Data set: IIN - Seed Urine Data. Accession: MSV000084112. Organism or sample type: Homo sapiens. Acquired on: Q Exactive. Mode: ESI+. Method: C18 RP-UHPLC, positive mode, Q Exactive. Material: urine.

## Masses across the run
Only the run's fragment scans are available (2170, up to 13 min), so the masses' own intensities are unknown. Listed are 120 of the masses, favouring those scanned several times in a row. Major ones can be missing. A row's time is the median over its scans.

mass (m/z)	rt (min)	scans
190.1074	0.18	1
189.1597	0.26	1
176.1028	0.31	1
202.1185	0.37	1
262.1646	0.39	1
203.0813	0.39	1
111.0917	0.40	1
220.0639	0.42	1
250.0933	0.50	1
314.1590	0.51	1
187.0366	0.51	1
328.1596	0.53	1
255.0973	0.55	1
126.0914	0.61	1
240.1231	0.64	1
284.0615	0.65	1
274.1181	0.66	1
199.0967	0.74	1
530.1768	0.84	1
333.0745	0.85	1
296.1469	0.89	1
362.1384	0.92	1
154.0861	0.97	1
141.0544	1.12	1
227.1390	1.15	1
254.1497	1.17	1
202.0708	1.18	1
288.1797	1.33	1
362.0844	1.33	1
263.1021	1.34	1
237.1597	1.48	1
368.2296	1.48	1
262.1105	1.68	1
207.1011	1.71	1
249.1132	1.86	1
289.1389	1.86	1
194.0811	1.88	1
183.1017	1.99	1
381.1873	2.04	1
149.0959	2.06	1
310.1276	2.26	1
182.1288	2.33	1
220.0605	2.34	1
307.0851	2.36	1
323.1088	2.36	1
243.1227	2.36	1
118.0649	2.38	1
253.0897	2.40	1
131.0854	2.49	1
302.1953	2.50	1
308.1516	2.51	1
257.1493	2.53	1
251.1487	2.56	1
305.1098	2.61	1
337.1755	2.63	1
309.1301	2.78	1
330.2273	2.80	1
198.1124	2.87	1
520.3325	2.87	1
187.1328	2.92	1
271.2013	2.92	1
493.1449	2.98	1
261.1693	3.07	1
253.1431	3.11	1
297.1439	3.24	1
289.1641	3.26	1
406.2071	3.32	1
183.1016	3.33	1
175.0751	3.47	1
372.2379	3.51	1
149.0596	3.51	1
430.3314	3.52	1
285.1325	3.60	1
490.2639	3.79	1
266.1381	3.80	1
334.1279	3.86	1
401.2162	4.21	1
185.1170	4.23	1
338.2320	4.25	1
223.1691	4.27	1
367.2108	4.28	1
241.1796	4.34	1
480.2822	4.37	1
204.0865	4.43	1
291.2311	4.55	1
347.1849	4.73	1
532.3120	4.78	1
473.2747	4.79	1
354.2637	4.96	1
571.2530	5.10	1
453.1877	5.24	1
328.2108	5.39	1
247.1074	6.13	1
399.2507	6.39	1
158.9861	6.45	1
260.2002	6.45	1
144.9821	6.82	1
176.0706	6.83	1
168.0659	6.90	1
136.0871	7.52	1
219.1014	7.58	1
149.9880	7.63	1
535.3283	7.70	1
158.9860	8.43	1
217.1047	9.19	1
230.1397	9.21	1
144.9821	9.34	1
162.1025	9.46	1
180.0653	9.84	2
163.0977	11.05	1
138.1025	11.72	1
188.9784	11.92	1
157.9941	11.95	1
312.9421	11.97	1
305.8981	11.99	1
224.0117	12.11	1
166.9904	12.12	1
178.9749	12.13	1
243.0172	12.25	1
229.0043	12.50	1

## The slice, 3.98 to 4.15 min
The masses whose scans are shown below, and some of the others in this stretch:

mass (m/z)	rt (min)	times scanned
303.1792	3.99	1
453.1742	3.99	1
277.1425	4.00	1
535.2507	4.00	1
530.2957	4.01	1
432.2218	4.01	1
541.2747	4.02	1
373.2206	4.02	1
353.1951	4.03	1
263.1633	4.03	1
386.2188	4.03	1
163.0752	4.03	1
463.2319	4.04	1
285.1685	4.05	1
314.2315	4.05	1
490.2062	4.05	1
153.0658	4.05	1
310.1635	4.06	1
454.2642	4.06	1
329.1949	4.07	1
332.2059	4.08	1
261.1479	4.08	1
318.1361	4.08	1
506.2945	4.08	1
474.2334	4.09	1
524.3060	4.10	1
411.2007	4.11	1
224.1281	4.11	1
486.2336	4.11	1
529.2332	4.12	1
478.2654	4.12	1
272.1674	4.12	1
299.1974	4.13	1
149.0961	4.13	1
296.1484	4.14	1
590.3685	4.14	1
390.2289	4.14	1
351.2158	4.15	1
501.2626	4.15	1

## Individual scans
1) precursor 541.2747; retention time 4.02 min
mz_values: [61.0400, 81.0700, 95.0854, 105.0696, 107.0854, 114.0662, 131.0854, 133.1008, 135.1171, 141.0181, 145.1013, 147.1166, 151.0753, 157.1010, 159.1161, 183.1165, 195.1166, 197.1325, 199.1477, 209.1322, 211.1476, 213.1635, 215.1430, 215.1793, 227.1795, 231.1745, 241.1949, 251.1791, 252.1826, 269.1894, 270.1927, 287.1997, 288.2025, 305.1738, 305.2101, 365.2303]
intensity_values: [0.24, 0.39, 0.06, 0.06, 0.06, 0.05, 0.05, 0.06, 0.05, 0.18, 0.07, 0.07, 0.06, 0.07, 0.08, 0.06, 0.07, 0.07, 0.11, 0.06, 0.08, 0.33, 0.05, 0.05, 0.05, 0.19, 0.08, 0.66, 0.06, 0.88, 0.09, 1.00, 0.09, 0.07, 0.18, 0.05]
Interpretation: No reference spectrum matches. Ranked ion formulas (unconfirmed): C26H41N2O10+, score 0.24. Low-mass fragments fit 159.1161 C12H15+, 157.1010 C12H13+, 147.1166 C11H15+, 145.1013 C11H13+, 135.1171 C10H15+, 133.1008 C10H13+, 131.0854 C10H11+, 107.0854 C8H11+, 105.0696 C8H9+, 95.0854 C7H11+, 81.0700 C6H9+.

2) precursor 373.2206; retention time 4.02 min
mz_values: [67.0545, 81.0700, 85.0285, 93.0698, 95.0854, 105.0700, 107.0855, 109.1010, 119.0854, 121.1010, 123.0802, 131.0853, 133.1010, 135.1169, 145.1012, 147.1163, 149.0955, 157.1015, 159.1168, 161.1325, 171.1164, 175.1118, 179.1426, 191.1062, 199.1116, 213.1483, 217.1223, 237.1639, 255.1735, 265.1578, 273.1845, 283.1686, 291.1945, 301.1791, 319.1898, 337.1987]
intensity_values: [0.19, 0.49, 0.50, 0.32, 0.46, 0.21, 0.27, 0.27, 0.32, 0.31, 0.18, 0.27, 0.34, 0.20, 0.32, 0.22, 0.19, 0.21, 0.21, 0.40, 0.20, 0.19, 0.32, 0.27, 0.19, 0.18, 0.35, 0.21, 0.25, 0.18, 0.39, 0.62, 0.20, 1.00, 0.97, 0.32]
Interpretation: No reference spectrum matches. Ranked ion formulas (unconfirmed): C19H33O7+, score 0.42. Mass differences fit 2 H2O to 337.1987, 3 H2O to 319.1898. Low-mass fragments fit 171.1164 C13H15+, 161.1325 C12H17+, 159.1168 C12H15+, 157.1015 C12H13+, 147.1163 C11H15+, 145.1012 C11H13+, 135.1169 C10H15+, 133.1010 C10H13+, 131.0853 C10H11+, 121.1010 C9H13+, 119.0854 C9H11+, 109.1010 C8H13+, 107.0855 C8H11+, 105.0700 C8H9+, 95.0854 C7H11+, 93.0698 C7H9+, 85.0285 C4H5O2+, 81.0700 C6H9+, 67.0545 C5H7+.

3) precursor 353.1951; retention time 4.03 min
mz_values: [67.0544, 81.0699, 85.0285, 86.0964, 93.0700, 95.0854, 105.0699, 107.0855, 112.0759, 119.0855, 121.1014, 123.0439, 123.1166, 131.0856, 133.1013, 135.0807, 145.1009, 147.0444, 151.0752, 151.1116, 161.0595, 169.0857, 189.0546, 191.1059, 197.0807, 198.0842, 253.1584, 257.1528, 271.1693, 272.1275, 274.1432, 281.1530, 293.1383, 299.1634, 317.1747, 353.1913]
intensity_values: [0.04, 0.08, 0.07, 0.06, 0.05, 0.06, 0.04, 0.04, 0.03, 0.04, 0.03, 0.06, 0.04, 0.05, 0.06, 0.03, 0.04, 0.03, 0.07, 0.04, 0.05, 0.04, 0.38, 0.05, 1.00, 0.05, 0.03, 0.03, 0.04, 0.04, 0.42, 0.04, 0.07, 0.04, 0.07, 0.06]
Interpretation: Likely formula C19H28O6 ([M+H]+, ion C19H29O6+). (p = 0.79).
Candidates for C19H28O6 [M+H]+, with the chance of each:
- COC1=C(OC)C(=O)C(CCCCCCCCCC(=O)O)=C(C)C1=O 0.08
- COc1c(O)c(C)c(CC=C(C)CCCC(C)C(=O)O)c(O)c1OC (in silico) 0.03
- not listed 0.89
Assigned peaks:
- 317.1747 C19H25O4+ loss of 2 H2O
- 299.1634 C19H23O3+ loss of 3 H2O
- 293.1383 C16H21O5+ loss of C3H8O
- 281.1530 C19H21O2+
- 197.0807 C10H13O4+ loss of C9H16O2
- 191.1059 C12H15O2+ loss of C7H14O4
- 189.0546 C11H9O3+
- 169.0857 C9H13O3+ loss of C10H16O3
- 161.0595 C10H9O2+ loss of C9H20O4
- 151.0752 C9H11O2+
- 145.1009 C11H13+
- 133.1013 C10H13+
- 131.0856 C10H11+
- 123.0439 C7H7O2+
- 119.0855 C9H11+
- 107.0855 C8H11+
- 105.0699 C8H9+
- 95.0854 C7H11+
- 93.0700 C7H9+
- 85.0285 C4H5O2+
- 81.0699 C6H9+

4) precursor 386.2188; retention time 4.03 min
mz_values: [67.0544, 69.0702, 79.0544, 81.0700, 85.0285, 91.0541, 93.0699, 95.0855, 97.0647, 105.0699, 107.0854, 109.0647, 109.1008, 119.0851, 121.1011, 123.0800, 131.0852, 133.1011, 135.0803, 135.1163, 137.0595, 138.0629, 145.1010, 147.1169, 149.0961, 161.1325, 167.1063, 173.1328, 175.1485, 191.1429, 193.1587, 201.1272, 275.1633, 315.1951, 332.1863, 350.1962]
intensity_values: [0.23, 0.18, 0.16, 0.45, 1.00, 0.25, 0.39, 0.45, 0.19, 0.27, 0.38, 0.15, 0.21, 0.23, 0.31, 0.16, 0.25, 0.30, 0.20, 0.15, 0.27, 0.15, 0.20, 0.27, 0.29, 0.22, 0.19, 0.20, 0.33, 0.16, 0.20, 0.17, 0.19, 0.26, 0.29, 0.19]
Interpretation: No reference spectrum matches. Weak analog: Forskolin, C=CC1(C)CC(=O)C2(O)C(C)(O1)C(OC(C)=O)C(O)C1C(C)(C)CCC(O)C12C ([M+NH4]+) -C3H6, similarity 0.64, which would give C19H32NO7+. Ranked ion formulas (unconfirmed): C19H32NO7+, score 0.09. Mass differences fit 3 H2O to 332.1863. Low-mass fragments fit 173.1328 C13H17+, 161.1325 C12H17+, 147.1169 C11H15+, 145.1010 C11H13+, 135.1163 C10H15+, 133.1011 C10H13+, 131.0852 C10H11+, 121.1011 C9H13+, 119.0851 C9H11+, 109.1008 C8H13+, 107.0854 C8H11+, 105.0699 C8H9+, 95.0855 C7H11+, 93.0699 C7H9+, 91.0541 C7H7+, 85.0285 C4H5O2+, 81.0700 C6H9+, 79.0544 C6H7+, 69.0702 C5H9+, 67.0544 C5H7+. Commonly read as 91.0541 (benzyl or tropylium), though other structures fit.

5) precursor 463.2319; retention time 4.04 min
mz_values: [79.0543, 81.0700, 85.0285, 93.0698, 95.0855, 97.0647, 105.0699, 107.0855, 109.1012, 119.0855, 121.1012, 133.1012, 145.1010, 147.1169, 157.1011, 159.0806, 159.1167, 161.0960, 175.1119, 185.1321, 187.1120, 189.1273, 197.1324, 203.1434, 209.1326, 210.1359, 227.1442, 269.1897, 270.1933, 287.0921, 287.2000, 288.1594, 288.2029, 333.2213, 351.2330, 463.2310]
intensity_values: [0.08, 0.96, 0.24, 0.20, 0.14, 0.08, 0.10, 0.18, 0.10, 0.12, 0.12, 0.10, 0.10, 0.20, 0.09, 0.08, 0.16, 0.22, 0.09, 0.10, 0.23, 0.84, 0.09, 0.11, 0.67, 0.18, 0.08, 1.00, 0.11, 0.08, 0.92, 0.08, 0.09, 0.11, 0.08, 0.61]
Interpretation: Likely formula C25H34O8 ([M+H]+, ion C25H35O8+). (p = 0.75).
Candidates for C25H34O8 [M+H]+, with the chance of each:
- 6-dehydrotestosterone 17-glucosiduronic acid, CC12CCC(=O)C=C1C=CC1C2CCC2(C)C(OC3OC(C(=O)O)C(O)C(O)C3O)CCC12 0.07
- CC12CCC3C(CC=C4C=C(OC5OC(C(=O)O)C(O)C(O)C5O)CCC43C)C1CCC2=O 0.05
- not listed 0.88
Assigned peaks:
- 463.2310 precursor
- 351.2330 C24H31O2+ loss of CH4O6
- 333.2213 C24H29O+
- 287.2000 C19H27O2+ loss of C6H8O6
- 287.0921 C16H15O5+ loss of C9H20O3
- 269.1897 C19H25O+ loss of C6H10O7
- 227.1442 C16H19O+
- 209.1326 C16H17+
- 203.1434 C14H19O+
- 197.1324 C15H17+
- 189.1273 C13H17O+
- 187.1120 C13H15O+
- 185.1321 C14H17+
- 175.1119 C12H15O+
- 161.0960 C11H13O+
- 159.1167 C12H15+
- 159.0806 C11H11O+
- 157.1011 C12H13+
- 147.1169 C11H15+
- 145.1010 C11H13+
- 133.1012 C10H13+
- 121.1012 C9H13+
- 119.0855 C9H11+
- 109.1012 C8H13+
- 107.0855 C8H11+
- 105.0699 C8H9+
- 97.0647 C6H9O+
- 95.0855 C7H11+
- 93.0698 C7H9+
- 85.0285 C4H5O2+
- 81.0700 C6H9+
- 79.0543 C6H7+

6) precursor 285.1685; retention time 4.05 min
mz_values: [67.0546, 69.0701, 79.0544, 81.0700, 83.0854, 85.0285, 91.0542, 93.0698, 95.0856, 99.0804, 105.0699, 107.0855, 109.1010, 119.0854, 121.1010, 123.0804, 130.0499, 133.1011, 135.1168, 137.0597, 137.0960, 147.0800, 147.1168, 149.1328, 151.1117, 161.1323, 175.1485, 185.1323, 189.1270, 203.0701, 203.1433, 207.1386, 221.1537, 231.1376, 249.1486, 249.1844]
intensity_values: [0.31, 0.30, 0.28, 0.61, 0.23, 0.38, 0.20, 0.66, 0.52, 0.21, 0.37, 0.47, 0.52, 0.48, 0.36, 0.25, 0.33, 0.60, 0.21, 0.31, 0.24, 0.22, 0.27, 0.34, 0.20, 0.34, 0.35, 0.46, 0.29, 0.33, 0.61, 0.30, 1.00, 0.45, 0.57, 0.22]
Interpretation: Best ion formula, uncertain: C15H25O5+. (p = 0.78).
Assigned peaks:
- 249.1486 C15H21O3+ loss of 2 H2O
- 231.1376 C15H19O2+ loss of 3 H2O
- 221.1537 C14H21O2+ loss of CH2O2 + H2O
- 207.1386 C13H19O2+ loss of C2H6O3
- 203.1433 C14H19O+
- 189.1270 C13H17O+
- 185.1323 C14H17+
- 175.1485 C13H19+ loss of C2H6O5
- 161.1323 C12H17+ loss of C3H8O5
- 151.1117 C10H15O+ loss of C5H10O4
- 149.1328 C11H17+ loss of C4H8O5
- 147.1168 C11H15+ loss of C4H10O5
- 147.0800 C10H11O+
- 137.0960 C9H13O+ loss of C6H12O4
- 137.0597 C8H9O2+ loss of C7H16O3
- 135.1168 C10H15+ loss of C5H10O5
- 133.1011 C10H13+ loss of C5H12O5
- 123.0804 C8H11O+ loss of C7H14O4
- 121.1010 C9H13+ loss of C6H12O5
- 119.0854 C9H11+ loss of C6H14O5
- 109.1010 C8H13+ loss of C7H12O5
- 107.0855 C8H11+ loss of C7H14O5
- 105.0699 C8H9+ loss of C7H16O5
- 99.0804 C6H11O+ loss of C9H14O4
- 95.0856 C7H11+ loss of C8H14O5
- 93.0698 C7H9+ loss of C8H16O5
- 91.0542 C7H7+ loss of C8H18O5
- 85.0285 C4H5O2+
- 83.0854 C6H11+
- 81.0700 C6H9+
- 79.0544 C6H7+
- 69.0701 C5H9+
- 67.0546 C5H7+

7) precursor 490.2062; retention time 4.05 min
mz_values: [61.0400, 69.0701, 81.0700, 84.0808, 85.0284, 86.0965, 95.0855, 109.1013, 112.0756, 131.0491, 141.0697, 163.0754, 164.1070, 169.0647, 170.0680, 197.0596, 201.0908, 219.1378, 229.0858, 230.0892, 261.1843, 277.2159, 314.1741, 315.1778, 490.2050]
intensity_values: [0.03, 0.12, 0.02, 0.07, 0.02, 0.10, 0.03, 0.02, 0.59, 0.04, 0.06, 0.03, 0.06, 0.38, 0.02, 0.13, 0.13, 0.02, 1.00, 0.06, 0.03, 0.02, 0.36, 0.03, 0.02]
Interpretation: Likely formula C25H31NO9 ([M+H]+, ion C25H32NO9+). (p = 0.88). Likely class: Organooxygen compounds.
Candidates for C25H31NO9 [M+H]+, with the chance of each:
- COc1cc(C=CC=CC=CC(=O)N2CCCCC2)ccc1OC1OC(C(=O)O)C(O)C(O)C1O (in silico) 0.15
- not listed 0.85
Assigned peaks:
- 490.2050 precursor
- 314.1741 C19H24NO3+ loss of C6H8O6
- 229.0858 C14H13O3+
- 201.0908 C13H13O2+
- 197.0596 C13H9O2+
- 169.0647 C12H9O+
- 164.1070 C10H14NO+
- 141.0697 C11H9+
- 131.0491 C9H7O+
- 112.0756 C6H10NO+
- 86.0965 C5H12N+
- 84.0808 C5H10N+
- 69.0701 C5H9+

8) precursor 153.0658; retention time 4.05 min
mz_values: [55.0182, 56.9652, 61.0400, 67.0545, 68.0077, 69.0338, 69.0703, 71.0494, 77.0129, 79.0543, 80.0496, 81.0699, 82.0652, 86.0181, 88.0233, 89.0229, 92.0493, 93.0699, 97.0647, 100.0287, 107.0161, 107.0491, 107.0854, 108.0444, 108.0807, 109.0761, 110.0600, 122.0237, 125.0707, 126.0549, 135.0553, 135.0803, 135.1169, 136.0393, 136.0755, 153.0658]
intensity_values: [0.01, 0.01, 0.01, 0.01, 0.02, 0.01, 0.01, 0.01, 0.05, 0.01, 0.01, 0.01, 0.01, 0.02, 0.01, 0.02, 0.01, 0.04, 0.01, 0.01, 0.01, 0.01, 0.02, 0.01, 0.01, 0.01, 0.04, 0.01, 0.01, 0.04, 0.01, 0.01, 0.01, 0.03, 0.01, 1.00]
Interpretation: [M+H]+ of C7H8N2O2, probably N1-Methyl-2-pyridone-5-carboxamide, Cn1cc(C(N)=O)ccc1=O. (p = 0.83).
Candidates for C7H8N2O2 [M+H]+, with the chance of each:
- N1-Methyl-2-pyridone-5-carboxamide, Cn1cc(C(N)=O)ccc1=O 0.83
- not listed 0.17
Assigned peaks:
- 153.0658 precursor
- 136.0393 C7H6NO2+ loss of NH3
- 135.0553 C7H7N2O+ loss of H2O
- 126.0549 C6H8NO2+ loss of HCN
- 125.0707 C6H9N2O+ loss of CO
- 122.0237 C6H4NO2+ loss of CH5N
- 110.0600 C6H8NO+ loss of HNCO
- 109.0761 C6H9N2+ loss of CO2
- 108.0444 C6H6NO+ loss of CH3NO
- 97.0647 C6H9O+ loss of CN2O
- 92.0493 C6H6N+ loss of CH3NO2
- 82.0652 C5H8N+ loss of C2HNO2
- 81.0699 C6H9+ loss of CN2O2
- 80.0496 C5H6N+ loss of C2H3NO2
- 79.0543 C6H7+ loss of CH2N2O2
- 77.0129 C4HN2+ loss of C3H8O2
- 71.0494 C4H7O+ loss of C3H2N2O
- 69.0703 C5H9+ loss of C2N2O2
- 69.0338 C4H5O+ loss of C3H4N2O
- 67.0545 C5H7+ loss of C2H2N2O2
- 55.0182 C3H3O+ loss of C4H6N2O

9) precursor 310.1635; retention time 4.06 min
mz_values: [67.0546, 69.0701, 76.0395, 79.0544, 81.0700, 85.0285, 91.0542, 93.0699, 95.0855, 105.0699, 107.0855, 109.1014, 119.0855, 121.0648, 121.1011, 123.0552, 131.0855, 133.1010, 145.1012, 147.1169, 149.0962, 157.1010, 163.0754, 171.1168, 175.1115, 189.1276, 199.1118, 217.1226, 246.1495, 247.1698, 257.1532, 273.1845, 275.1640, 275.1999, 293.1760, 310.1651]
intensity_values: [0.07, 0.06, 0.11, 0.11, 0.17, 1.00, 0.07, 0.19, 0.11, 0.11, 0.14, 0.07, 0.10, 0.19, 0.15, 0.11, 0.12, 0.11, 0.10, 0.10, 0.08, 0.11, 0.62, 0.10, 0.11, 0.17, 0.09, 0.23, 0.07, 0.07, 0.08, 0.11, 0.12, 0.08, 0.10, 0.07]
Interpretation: Best ion formula, uncertain: C16H24NO5+. This scan alone may not settle the call. (p = 0.87).
Assigned peaks:
- 310.1651 precursor
- 246.1495 C15H20NO2+ loss of CH2O2 + H2O
- 217.1226 C14H17O2+ loss of C2H7NO3
- 199.1118 C14H15O+
- 189.1276 C13H17O+ loss of C3H7NO4
- 175.1115 C12H15O+ loss of C4H9NO4
- 171.1168 C13H15+ loss of C3H9NO5
- 163.0754 C10H11O2+ loss of C6H13NO3
- 157.1010 C12H13+ loss of C4H11NO5
- 149.0962 C10H13O+ loss of C6H11NO4
- 147.1169 C11H15+ loss of C5H9NO5
- 145.1012 C11H13+ loss of C5H11NO5
- 133.1010 C10H13+ loss of C6H11NO5
- 131.0855 C10H11+ loss of C6H13NO5
- 121.1011 C9H13+ loss of C7H11NO5
- 121.0648 C8H9O+ loss of C8H15NO4
- 119.0855 C9H11+ loss of C7H13NO5
- 109.1014 C8H13+
- 107.0855 C8H11+
- 105.0699 C8H9+
- 95.0855 C7H11+
- 93.0699 C7H9+
- 91.0542 C7H7+
- 85.0285 C4H5O2+
- 81.0700 C6H9+
- 79.0544 C6H7+
- 76.0395 C2H6NO2+
- 69.0701 C5H9+
- 67.0546 C5H7+

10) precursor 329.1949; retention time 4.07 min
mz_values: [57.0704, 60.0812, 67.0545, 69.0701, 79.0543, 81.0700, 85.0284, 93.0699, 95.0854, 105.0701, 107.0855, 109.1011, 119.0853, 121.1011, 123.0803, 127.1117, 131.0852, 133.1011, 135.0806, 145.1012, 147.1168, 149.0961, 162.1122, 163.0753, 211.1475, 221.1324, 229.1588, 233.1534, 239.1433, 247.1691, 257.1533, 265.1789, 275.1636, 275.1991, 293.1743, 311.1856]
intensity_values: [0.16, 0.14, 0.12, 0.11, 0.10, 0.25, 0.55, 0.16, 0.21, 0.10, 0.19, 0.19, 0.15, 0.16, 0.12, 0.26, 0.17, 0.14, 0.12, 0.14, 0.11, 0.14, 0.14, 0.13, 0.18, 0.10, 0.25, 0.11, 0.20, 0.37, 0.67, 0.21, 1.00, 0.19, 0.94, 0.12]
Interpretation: Best ion formula, uncertain: C17H29O6+. (p = 0.77).
Assigned peaks:
- 311.1856 C17H27O5+ loss of H2O
- 293.1743 C17H25O4+ loss of 2 H2O
- 275.1636 C17H23O3+ loss of 3 H2O
- 265.1789 C16H25O3+ loss of CH2O2 + H2O
- 257.1533 C17H21O2+
- 247.1691 C16H23O2+
- 239.1433 C17H19O+
- 233.1534 C15H21O2+
- 229.1588 C16H21O+
- 211.1475 C16H19+
- 163.0753 C10H11O2+
- 149.0961 C10H13O+ loss of C7H16O5
- 147.1168 C11H15+ loss of C6H14O6
- 145.1012 C11H13+
- 135.0806 C9H11O+ loss of C8H18O5
- 133.1011 C10H13+ loss of C7H16O6
- 131.0852 C10H11+
- 127.1117 C8H15O+
- 123.0803 C8H11O+
- 121.1011 C9H13+
- 119.0853 C9H11+
- 109.1011 C8H13+
- 107.0855 C8H11+
- 105.0701 C8H9+
- 95.0854 C7H11+
- 93.0699 C7H9+
- 85.0284 C4H5O2+
- 81.0700 C6H9+
- 79.0543 C6H7+
- 69.0701 C5H9+
- 67.0545 C5H7+
- 57.0704 C4H9+

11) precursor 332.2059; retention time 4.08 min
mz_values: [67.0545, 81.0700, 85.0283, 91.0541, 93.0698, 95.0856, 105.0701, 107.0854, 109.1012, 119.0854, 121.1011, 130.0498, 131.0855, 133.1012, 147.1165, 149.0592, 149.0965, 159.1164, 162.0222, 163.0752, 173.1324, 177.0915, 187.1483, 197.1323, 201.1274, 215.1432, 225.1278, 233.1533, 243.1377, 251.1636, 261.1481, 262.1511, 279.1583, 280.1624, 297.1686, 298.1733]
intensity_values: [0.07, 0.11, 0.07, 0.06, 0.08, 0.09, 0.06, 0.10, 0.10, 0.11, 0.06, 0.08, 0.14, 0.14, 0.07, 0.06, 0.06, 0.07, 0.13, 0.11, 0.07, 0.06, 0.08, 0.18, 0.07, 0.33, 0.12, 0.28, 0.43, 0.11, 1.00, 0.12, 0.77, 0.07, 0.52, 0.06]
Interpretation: Likely formula C16H26O6 ([M+NH4]+, ion C16H30NO6+). (p = 0.99).
Assigned peaks:
- 297.1686 C16H25O5+ loss of H2O + NH3
- 279.1583 C16H23O4+ loss of 2 H2O + NH3
- 261.1481 C16H21O3+
- 251.1636 C15H23O3+
- 243.1377 C16H19O2+
- 233.1533 C15H21O2+
- 215.1432 C15H19O+
- 201.1274 C14H17O+
- 197.1323 C15H17+
- 187.1483 C14H19+
- 177.0915 C11H13O2+
- 173.1324 C13H17+
- 163.0752 C10H11O2+
- 159.1164 C12H15+
- 149.0965 C10H13O+
- 149.0592 C9H9O2+
- 147.1165 C11H15+
- 133.1012 C10H13+
- 131.0855 C10H11+
- 121.1011 C9H13+
- 119.0854 C9H11+
- 109.1012 C8H13+
- 107.0854 C8H11+
- 105.0701 C8H9+
- 95.0856 C7H11+
- 93.0698 C7H9+
- 91.0541 C7H7+
- 85.0283 C4H5O2+
- 81.0700 C6H9+
- 67.0545 C5H7+

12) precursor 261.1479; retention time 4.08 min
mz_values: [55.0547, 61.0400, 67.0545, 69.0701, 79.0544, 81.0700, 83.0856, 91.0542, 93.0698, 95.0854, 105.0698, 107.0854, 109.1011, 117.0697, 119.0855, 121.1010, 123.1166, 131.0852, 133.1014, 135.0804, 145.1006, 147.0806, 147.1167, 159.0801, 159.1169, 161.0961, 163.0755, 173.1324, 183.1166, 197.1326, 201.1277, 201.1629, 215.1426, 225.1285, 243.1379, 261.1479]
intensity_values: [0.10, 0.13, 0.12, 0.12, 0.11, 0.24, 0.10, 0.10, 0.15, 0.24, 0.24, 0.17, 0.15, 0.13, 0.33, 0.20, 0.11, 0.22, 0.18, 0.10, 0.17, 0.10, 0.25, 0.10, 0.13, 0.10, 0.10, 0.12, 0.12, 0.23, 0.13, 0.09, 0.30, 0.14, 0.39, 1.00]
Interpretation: Ion formula C16H21O3+; adduct and structure open. (p = 1.00).
Assigned peaks:
- 261.1479 precursor
- 243.1379 C16H19O2+ loss of H2O
- 225.1285 C16H17O+ loss of 2 H2O
- 215.1426 C15H19O+ loss of CH2O2
- 201.1277 C14H17O+ loss of C2H4O2
- 197.1326 C15H17+ loss of CH2O2 + H2O
- 183.1166 C14H15+ loss of C2H6O3
- 173.1324 C13H17+ loss of C3H4O3
- 163.0755 C10H11O2+ loss of C6H10O
- 161.0961 C11H13O+ loss of C5H8O2
- 159.1169 C12H15+ loss of C4H6O3
- 159.0801 C11H11O+ loss of C5H10O2
- 147.1167 C11H15+ loss of C5H6O3
- 147.0806 C10H11O+ loss of C6H10O2
- 145.1006 C11H13+ loss of C5H8O3
- 135.0804 C9H11O+ loss of C7H10O2
- 133.1014 C10H13+ loss of C6H8O3
- 131.0852 C10H11+ loss of C6H10O3
- 123.1166 C9H15+ loss of C7H6O3
- 121.1010 C9H13+ loss of C7H8O3
- 119.0855 C9H11+ loss of C7H10O3
- 117.0697 C9H9+ loss of C7H12O3
- 109.1011 C8H13+ loss of C8H8O3
- 107.0854 C8H11+ loss of C8H10O3
- 105.0698 C8H9+ loss of C8H12O3
- 95.0854 C7H11+ loss of C9H10O3
- 93.0698 C7H9+ loss of C9H12O3
- 91.0542 C7H7+ loss of C9H14O3
- 83.0856 C6H11+ loss of C10H10O3
- 81.0700 C6H9+ loss of C10H12O3
- 79.0544 C6H7+ loss of C10H14O3
- 69.0701 C5H9+ loss of C11H12O3
- 67.0545 C5H7+ loss of C11H14O3
- 55.0547 C4H7+

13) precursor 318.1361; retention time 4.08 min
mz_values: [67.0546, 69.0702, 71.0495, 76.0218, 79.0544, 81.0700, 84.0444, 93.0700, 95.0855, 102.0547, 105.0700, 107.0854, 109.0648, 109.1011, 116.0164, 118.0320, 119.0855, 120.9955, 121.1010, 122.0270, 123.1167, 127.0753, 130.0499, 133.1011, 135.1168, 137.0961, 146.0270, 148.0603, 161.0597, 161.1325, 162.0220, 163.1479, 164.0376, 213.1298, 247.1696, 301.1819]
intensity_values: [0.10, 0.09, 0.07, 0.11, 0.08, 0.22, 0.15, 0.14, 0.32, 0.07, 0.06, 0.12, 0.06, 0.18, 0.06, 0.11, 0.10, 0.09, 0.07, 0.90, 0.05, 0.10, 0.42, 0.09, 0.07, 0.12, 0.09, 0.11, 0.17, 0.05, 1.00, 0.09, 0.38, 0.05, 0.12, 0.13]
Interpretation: Best ion formula, uncertain: C14H24NO5S+. (p = 0.53).
Assigned peaks:
- 213.1298 C12H21OS+ loss of C2H3NO4
- 164.0376 C5H10NO3S+ loss of C9H14O2
- 163.1479 C12H19+ loss of C2H5NO5S
- 162.0220 C5H8NO3S+ loss of C9H16O2
- 161.1325 C12H17+ loss of C2H7NO5S
- 161.0597 C10H9O2+
- 148.0603 C5H10NO4+ loss of C9H14OS
- 146.0270 C5H8NO2S+ loss of C9H16O3
- 137.0961 C9H13O+ loss of C5H11NO4S
- 135.1168 C10H15+ loss of C4H9NO5S
- 133.1011 C10H13+ loss of C4H11NO5S
- 130.0499 C5H8NO3+ loss of C9H16O2S
- 127.0753 C7H11O2+ loss of C7H13NO3S
- 123.1167 C9H15+ loss of C5H9NO5S
- 122.0270 C3H8NO2S+ loss of C11H16O3
- 121.1010 C9H13+ loss of C5H11NO5S
- 120.9955 C3H5O3S+ loss of C11H19NO2
- 119.0855 C9H11+ loss of C5H13NO5S
- 118.0320 C4H8NOS+
- 116.0164 C4H6NOS+
- 109.1011 C8H13+
- 109.0648 C7H9O+
- 107.0854 C8H11+
- 105.0700 C8H9+
- 102.0547 C4H8NO2+
- 95.0855 C7H11+
- 93.0700 C7H9+
- 84.0444 C4H6NO+
- 81.0700 C6H9+
- 79.0544 C6H7+
- 76.0218 C2H6NS+
- 71.0495 C4H7O+
- 69.0702 C5H9+
- 67.0546 C5H7+

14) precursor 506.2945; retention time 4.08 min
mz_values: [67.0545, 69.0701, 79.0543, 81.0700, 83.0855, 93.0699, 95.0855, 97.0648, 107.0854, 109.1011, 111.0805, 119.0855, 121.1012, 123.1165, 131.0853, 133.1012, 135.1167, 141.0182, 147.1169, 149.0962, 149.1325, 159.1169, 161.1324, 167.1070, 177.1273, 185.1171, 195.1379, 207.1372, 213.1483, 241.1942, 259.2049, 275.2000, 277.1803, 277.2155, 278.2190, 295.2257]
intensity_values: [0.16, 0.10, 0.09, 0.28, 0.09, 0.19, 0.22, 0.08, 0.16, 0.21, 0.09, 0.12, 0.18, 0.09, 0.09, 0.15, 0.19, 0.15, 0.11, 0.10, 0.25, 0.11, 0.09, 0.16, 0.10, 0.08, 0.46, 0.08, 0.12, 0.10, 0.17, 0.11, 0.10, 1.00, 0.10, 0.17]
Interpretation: Likely formula C24H40O10 ([M+NH4]+, ion C24H44NO10+). This scan alone may not settle the call. (p = 0.86).
Assigned peaks:
- 295.2257 C18H31O3+
- 277.2155 C18H29O2+
- 277.1803 C17H25O3+
- 275.2000 C18H27O2+
- 259.2049 C18H27O+
- 241.1942 C18H25+
- 213.1483 C12H21O3+
- 207.1372 C13H19O2+
- 195.1379 C12H19O2+
- 185.1171 C10H17O3+
- 177.1273 C12H17O+
- 167.1070 C10H15O2+
- 161.1324 C12H17+
- 159.1169 C12H15+
- 149.1325 C11H17+
- 149.0962 C10H13O+
- 147.1169 C11H15+
- 141.0182 C6H5O4+
- 135.1167 C10H15+
- 133.1012 C10H13+
- 131.0853 C10H11+
- 123.1165 C9H15+
- 121.1012 C9H13+
- 119.0855 C9H11+
- 111.0805 C7H11O+
- 109.1011 C8H13+
- 107.0854 C8H11+
- 97.0648 C6H9O+
- 95.0855 C7H11+
- 93.0699 C7H9+
- 83.0855 C6H11+
- 81.0700 C6H9+
- 79.0543 C6H7+
- 69.0701 C5H9+
- 67.0545 C5H7+

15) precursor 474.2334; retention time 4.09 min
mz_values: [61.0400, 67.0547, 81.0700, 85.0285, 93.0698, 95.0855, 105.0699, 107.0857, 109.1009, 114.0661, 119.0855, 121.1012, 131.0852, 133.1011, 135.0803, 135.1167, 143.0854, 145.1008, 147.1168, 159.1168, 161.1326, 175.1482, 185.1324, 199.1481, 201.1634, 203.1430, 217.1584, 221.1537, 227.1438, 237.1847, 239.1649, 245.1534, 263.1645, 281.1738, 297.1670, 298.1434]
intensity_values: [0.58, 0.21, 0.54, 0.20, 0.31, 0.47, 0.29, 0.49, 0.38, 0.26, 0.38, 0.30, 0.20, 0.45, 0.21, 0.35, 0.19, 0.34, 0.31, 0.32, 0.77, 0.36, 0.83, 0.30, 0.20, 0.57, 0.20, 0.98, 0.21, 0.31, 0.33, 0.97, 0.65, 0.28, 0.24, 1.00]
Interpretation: Likely formula C22H32O10 ([M+NH4]+, ion C22H36NO10+). (p = 0.91).
Assigned peaks:
- 281.1738 C16H25O4+ loss of C6H11NO6
- 263.1645 C16H23O3+
- 245.1534 C16H21O2+
- 239.1649 C14H23O3+
- 237.1847 C15H25O2+
- 227.1438 C16H19O+
- 221.1537 C14H21O2+
- 217.1584 C15H21O+
- 203.1430 C14H19O+
- 201.1634 C15H21+
- 199.1481 C15H19+
- 185.1324 C14H17+
- 175.1482 C13H19+
- 161.1326 C12H17+
- 159.1168 C12H15+
- 147.1168 C11H15+
- 145.1008 C11H13+
- 143.0854 C11H11+
- 135.1167 C10H15+
- 135.0803 C9H11O+
- 133.1011 C10H13+
- 131.0852 C10H11+
- 121.1012 C9H13+
- 119.0855 C9H11+
- 109.1009 C8H13+
- 107.0857 C8H11+
- 105.0699 C8H9+
- 95.0855 C7H11+
- 93.0698 C7H9+
- 85.0285 C4H5O2+
- 81.0700 C6H9+
- 67.0547 C5H7+

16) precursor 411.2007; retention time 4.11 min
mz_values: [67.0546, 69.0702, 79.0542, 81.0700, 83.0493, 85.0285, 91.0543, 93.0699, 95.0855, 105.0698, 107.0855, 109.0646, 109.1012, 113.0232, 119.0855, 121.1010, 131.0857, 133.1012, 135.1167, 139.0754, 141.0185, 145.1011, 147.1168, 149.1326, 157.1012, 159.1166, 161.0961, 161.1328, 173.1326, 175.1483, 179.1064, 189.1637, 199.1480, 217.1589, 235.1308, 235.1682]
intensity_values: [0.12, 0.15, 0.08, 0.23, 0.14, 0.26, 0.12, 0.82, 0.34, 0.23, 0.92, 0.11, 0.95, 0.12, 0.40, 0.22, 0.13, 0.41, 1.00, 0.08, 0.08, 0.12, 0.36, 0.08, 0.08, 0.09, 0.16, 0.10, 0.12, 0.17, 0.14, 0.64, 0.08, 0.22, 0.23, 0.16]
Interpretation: Best ion formula, uncertain: C21H31O8+. (p = 0.81).
Assigned peaks:
- 235.1682 C15H23O2+ loss of C6H8O6
- 217.1589 C15H21O+ loss of C6H10O7
- 199.1480 C15H19+
- 189.1637 C14H21+
- 179.1064 C11H15O2+
- 175.1483 C13H19+
- 173.1326 C13H17+
- 161.1328 C12H17+
- 161.0961 C11H13O+
- 159.1166 C12H15+
- 157.1012 C12H13+
- 149.1326 C11H17+
- 147.1168 C11H15+
- 145.1011 C11H13+
- 141.0185 C6H5O4+
- 139.0754 C8H11O2+
- 135.1167 C10H15+
- 133.1012 C10H13+
- 131.0857 C10H11+
- 121.1010 C9H13+
- 119.0855 C9H11+
- 113.0232 C5H5O3+
- 109.1012 C8H13+
- 109.0646 C7H9O+
- 107.0855 C8H11+
- 105.0698 C8H9+
- 95.0855 C7H11+
- 93.0699 C7H9+
- 91.0543 C7H7+
- 85.0285 C4H5O2+
- 83.0493 C5H7O+
- 81.0700 C6H9+
- 79.0542 C6H7+
- 69.0702 C5H9+
- 67.0546 C5H7+

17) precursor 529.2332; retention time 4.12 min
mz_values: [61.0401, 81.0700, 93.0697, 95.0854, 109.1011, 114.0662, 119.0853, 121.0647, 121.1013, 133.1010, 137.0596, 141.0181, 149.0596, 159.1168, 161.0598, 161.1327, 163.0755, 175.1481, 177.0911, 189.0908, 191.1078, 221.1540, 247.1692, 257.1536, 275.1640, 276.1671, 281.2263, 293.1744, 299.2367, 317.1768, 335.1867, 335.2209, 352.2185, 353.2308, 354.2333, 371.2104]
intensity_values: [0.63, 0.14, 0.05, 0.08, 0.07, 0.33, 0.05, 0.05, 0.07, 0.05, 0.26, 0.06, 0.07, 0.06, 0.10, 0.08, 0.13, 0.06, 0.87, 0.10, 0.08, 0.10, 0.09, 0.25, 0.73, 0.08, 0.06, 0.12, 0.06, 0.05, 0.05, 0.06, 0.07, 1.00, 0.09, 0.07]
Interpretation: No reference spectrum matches. No formula scored well. Low-mass fragments fit 161.1327 C12H17+, 159.1168 C12H15+, 133.1010 C10H13+, 121.1013 C9H13+, 119.0853 C9H11+, 109.1011 C8H13+, 95.0854 C7H11+, 81.0700 C6H9+.

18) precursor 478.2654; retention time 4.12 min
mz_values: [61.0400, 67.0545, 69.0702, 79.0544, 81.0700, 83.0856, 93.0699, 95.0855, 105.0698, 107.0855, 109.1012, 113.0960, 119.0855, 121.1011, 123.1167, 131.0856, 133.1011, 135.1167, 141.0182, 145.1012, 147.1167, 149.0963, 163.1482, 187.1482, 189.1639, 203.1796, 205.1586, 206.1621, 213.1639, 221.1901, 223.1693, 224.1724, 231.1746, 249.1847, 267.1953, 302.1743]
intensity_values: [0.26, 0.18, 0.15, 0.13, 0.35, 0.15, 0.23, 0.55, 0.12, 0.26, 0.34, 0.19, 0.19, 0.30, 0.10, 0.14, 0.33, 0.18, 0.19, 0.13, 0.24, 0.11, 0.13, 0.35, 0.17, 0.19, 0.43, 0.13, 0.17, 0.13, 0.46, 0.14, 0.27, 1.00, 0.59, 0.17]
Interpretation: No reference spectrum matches. Ranked ion formulas (unconfirmed): C22H40NO10+, score 0.53. The first would be C22H36O10 as [M+NH4]+. If C22H40NO10+: assigned ions: 267.1953 C16H27O3+, 249.1847 C16H25O2+, 231.1746 C16H23O+, 223.1693 C14H23O2+, 221.1901 C15H25O+, 213.1639 C16H21+, 205.1586 C14H21O+, 203.1796 C15H23+, 189.1639 C14H21+, 187.1482 C14H19+, 163.1482 C12H19+, 149.0963 C10H13O+, 147.1167 C11H15+, 145.1012 C11H13+, 141.0182 C6H5O4+, 135.1167 C10H15+, 133.1011 C10H13+, 131.0856 C10H11+, 123.1167 C9H15+, 121.1011 C9H13+, 119.0855 C9H11+, 113.0960 C7H13O+, 109.1012 C8H13+, 107.0855 C8H11+, 105.0698 C8H9+, 95.0855 C7H11+, 93.0699 C7H9+, 83.0856 C6H11+, 81.0700 C6H9+, 79.0544 C6H7+, 69.0702 C5H9+, 67.0545 C5H7+.

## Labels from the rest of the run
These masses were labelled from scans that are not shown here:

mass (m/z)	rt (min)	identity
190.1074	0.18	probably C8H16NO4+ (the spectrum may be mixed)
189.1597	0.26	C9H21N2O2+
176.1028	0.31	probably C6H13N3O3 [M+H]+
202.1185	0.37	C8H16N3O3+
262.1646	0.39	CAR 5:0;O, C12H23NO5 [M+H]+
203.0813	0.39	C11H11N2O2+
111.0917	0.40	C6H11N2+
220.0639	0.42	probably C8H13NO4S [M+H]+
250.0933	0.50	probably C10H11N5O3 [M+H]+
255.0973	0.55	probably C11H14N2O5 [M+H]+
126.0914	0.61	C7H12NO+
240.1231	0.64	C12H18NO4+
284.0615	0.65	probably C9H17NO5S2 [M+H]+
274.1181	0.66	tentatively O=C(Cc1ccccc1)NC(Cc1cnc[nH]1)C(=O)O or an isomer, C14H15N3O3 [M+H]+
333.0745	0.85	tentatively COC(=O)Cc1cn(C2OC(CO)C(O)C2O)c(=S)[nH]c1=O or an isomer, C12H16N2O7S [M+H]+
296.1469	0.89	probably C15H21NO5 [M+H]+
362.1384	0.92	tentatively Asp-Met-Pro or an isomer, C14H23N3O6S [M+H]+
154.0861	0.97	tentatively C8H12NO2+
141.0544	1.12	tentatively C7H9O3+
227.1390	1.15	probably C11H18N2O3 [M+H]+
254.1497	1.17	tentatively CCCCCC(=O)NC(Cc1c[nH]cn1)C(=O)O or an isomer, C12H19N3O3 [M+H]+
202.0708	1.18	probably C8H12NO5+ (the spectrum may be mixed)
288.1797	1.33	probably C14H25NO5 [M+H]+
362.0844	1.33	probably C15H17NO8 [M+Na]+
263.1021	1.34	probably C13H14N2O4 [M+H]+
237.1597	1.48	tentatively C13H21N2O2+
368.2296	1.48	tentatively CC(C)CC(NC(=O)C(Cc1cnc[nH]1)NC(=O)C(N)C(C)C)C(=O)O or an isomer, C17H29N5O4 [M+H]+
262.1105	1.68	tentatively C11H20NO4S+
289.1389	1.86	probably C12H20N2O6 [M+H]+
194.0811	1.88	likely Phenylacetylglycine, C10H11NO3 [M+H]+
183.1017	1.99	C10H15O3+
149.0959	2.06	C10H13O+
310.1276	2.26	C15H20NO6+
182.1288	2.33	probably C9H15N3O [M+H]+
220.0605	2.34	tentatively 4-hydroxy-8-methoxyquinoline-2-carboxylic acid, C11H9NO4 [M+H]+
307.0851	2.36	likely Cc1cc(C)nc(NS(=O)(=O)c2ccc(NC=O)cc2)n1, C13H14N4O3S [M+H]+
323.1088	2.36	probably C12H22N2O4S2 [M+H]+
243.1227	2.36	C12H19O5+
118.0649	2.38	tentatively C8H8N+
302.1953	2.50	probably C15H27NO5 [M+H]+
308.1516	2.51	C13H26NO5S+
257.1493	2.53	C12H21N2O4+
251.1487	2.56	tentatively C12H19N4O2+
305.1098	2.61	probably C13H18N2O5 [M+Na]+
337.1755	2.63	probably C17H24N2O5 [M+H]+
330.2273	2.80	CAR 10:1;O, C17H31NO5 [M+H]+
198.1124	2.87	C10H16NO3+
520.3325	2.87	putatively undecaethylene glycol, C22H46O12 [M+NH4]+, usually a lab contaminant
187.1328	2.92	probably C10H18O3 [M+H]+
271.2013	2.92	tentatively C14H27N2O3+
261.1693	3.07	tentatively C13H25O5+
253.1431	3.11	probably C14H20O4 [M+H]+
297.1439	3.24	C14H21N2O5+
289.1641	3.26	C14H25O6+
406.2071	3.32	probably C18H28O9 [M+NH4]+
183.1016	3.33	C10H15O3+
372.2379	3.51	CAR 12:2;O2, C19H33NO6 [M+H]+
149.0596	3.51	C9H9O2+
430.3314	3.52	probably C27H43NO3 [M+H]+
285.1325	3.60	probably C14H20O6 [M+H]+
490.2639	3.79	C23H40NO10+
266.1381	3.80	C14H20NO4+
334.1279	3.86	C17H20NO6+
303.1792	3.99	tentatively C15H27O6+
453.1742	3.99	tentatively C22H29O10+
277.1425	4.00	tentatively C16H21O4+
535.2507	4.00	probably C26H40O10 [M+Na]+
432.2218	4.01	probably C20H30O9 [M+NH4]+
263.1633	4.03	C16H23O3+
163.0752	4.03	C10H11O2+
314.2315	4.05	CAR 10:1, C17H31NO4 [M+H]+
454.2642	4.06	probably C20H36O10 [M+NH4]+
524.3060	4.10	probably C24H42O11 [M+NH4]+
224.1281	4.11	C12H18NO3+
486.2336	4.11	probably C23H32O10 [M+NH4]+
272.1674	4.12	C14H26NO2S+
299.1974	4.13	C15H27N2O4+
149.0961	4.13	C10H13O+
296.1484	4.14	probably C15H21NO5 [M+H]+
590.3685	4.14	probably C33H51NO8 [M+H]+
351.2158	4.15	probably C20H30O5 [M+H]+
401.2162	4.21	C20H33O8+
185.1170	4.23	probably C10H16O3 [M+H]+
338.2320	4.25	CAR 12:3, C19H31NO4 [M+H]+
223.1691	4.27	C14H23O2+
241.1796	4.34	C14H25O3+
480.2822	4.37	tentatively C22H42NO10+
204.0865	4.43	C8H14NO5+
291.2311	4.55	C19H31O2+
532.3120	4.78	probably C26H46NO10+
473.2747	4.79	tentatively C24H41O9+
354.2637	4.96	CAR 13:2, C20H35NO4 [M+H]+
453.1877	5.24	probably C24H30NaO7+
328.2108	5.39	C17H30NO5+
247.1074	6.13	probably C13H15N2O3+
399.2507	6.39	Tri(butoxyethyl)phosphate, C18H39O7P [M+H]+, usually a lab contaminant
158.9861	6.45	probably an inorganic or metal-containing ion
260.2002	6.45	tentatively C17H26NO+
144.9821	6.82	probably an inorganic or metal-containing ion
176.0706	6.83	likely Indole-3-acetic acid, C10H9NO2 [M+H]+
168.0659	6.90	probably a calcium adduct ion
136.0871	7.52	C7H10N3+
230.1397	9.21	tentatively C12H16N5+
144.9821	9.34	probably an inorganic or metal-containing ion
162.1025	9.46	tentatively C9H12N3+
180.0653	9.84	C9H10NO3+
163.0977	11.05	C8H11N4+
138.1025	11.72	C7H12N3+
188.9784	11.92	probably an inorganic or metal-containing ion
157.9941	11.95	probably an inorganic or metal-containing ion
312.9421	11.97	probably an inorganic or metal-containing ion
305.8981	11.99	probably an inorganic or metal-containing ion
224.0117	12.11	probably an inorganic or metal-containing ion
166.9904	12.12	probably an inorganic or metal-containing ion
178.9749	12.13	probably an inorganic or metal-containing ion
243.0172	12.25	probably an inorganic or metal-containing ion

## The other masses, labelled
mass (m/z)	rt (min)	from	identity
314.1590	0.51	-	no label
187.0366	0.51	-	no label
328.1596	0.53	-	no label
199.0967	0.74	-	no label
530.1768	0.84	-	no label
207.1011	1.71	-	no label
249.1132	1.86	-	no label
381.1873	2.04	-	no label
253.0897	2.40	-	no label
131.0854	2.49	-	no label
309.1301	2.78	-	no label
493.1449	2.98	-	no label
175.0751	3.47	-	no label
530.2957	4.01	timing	probably [M+NH4]+ of the molecule that gives 535.2507 (C26H40O10)
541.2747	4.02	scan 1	no label
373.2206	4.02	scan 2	no label
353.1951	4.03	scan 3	probably C19H28O6 [M+H]+
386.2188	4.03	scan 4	no label
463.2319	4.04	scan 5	probably C25H34O8 [M+H]+
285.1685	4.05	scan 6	tentatively C15H25O5+
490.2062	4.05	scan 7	probably C25H31NO9 [M+H]+
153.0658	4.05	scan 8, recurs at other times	likely N1-Methyl-2-pyridone-5-carboxamide, C7H8N2O2 [M+H]+ (perhaps background, or a peak's tail)
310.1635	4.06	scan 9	tentatively C16H24NO5+
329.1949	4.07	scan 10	tentatively C17H29O6+
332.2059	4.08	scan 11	probably C16H26O6 [M+NH4]+
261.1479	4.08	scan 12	C16H21O3+
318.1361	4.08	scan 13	tentatively C14H24NO5S+
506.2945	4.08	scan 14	probably C24H40O10 [M+NH4]+
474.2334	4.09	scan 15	probably C22H32O10 [M+NH4]+
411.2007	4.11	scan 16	tentatively C21H31O8+
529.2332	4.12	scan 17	no label
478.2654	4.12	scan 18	no label
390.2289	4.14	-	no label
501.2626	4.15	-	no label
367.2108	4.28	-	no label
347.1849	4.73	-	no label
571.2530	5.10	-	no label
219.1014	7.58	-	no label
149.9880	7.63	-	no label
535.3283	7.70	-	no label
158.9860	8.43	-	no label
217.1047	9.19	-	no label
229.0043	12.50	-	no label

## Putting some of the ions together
- At 4.00 min, 2 masses probably come from one molecule, C26H40O10: 535.2507 [M+Na]+ and 530.2957 [M+NH4]+.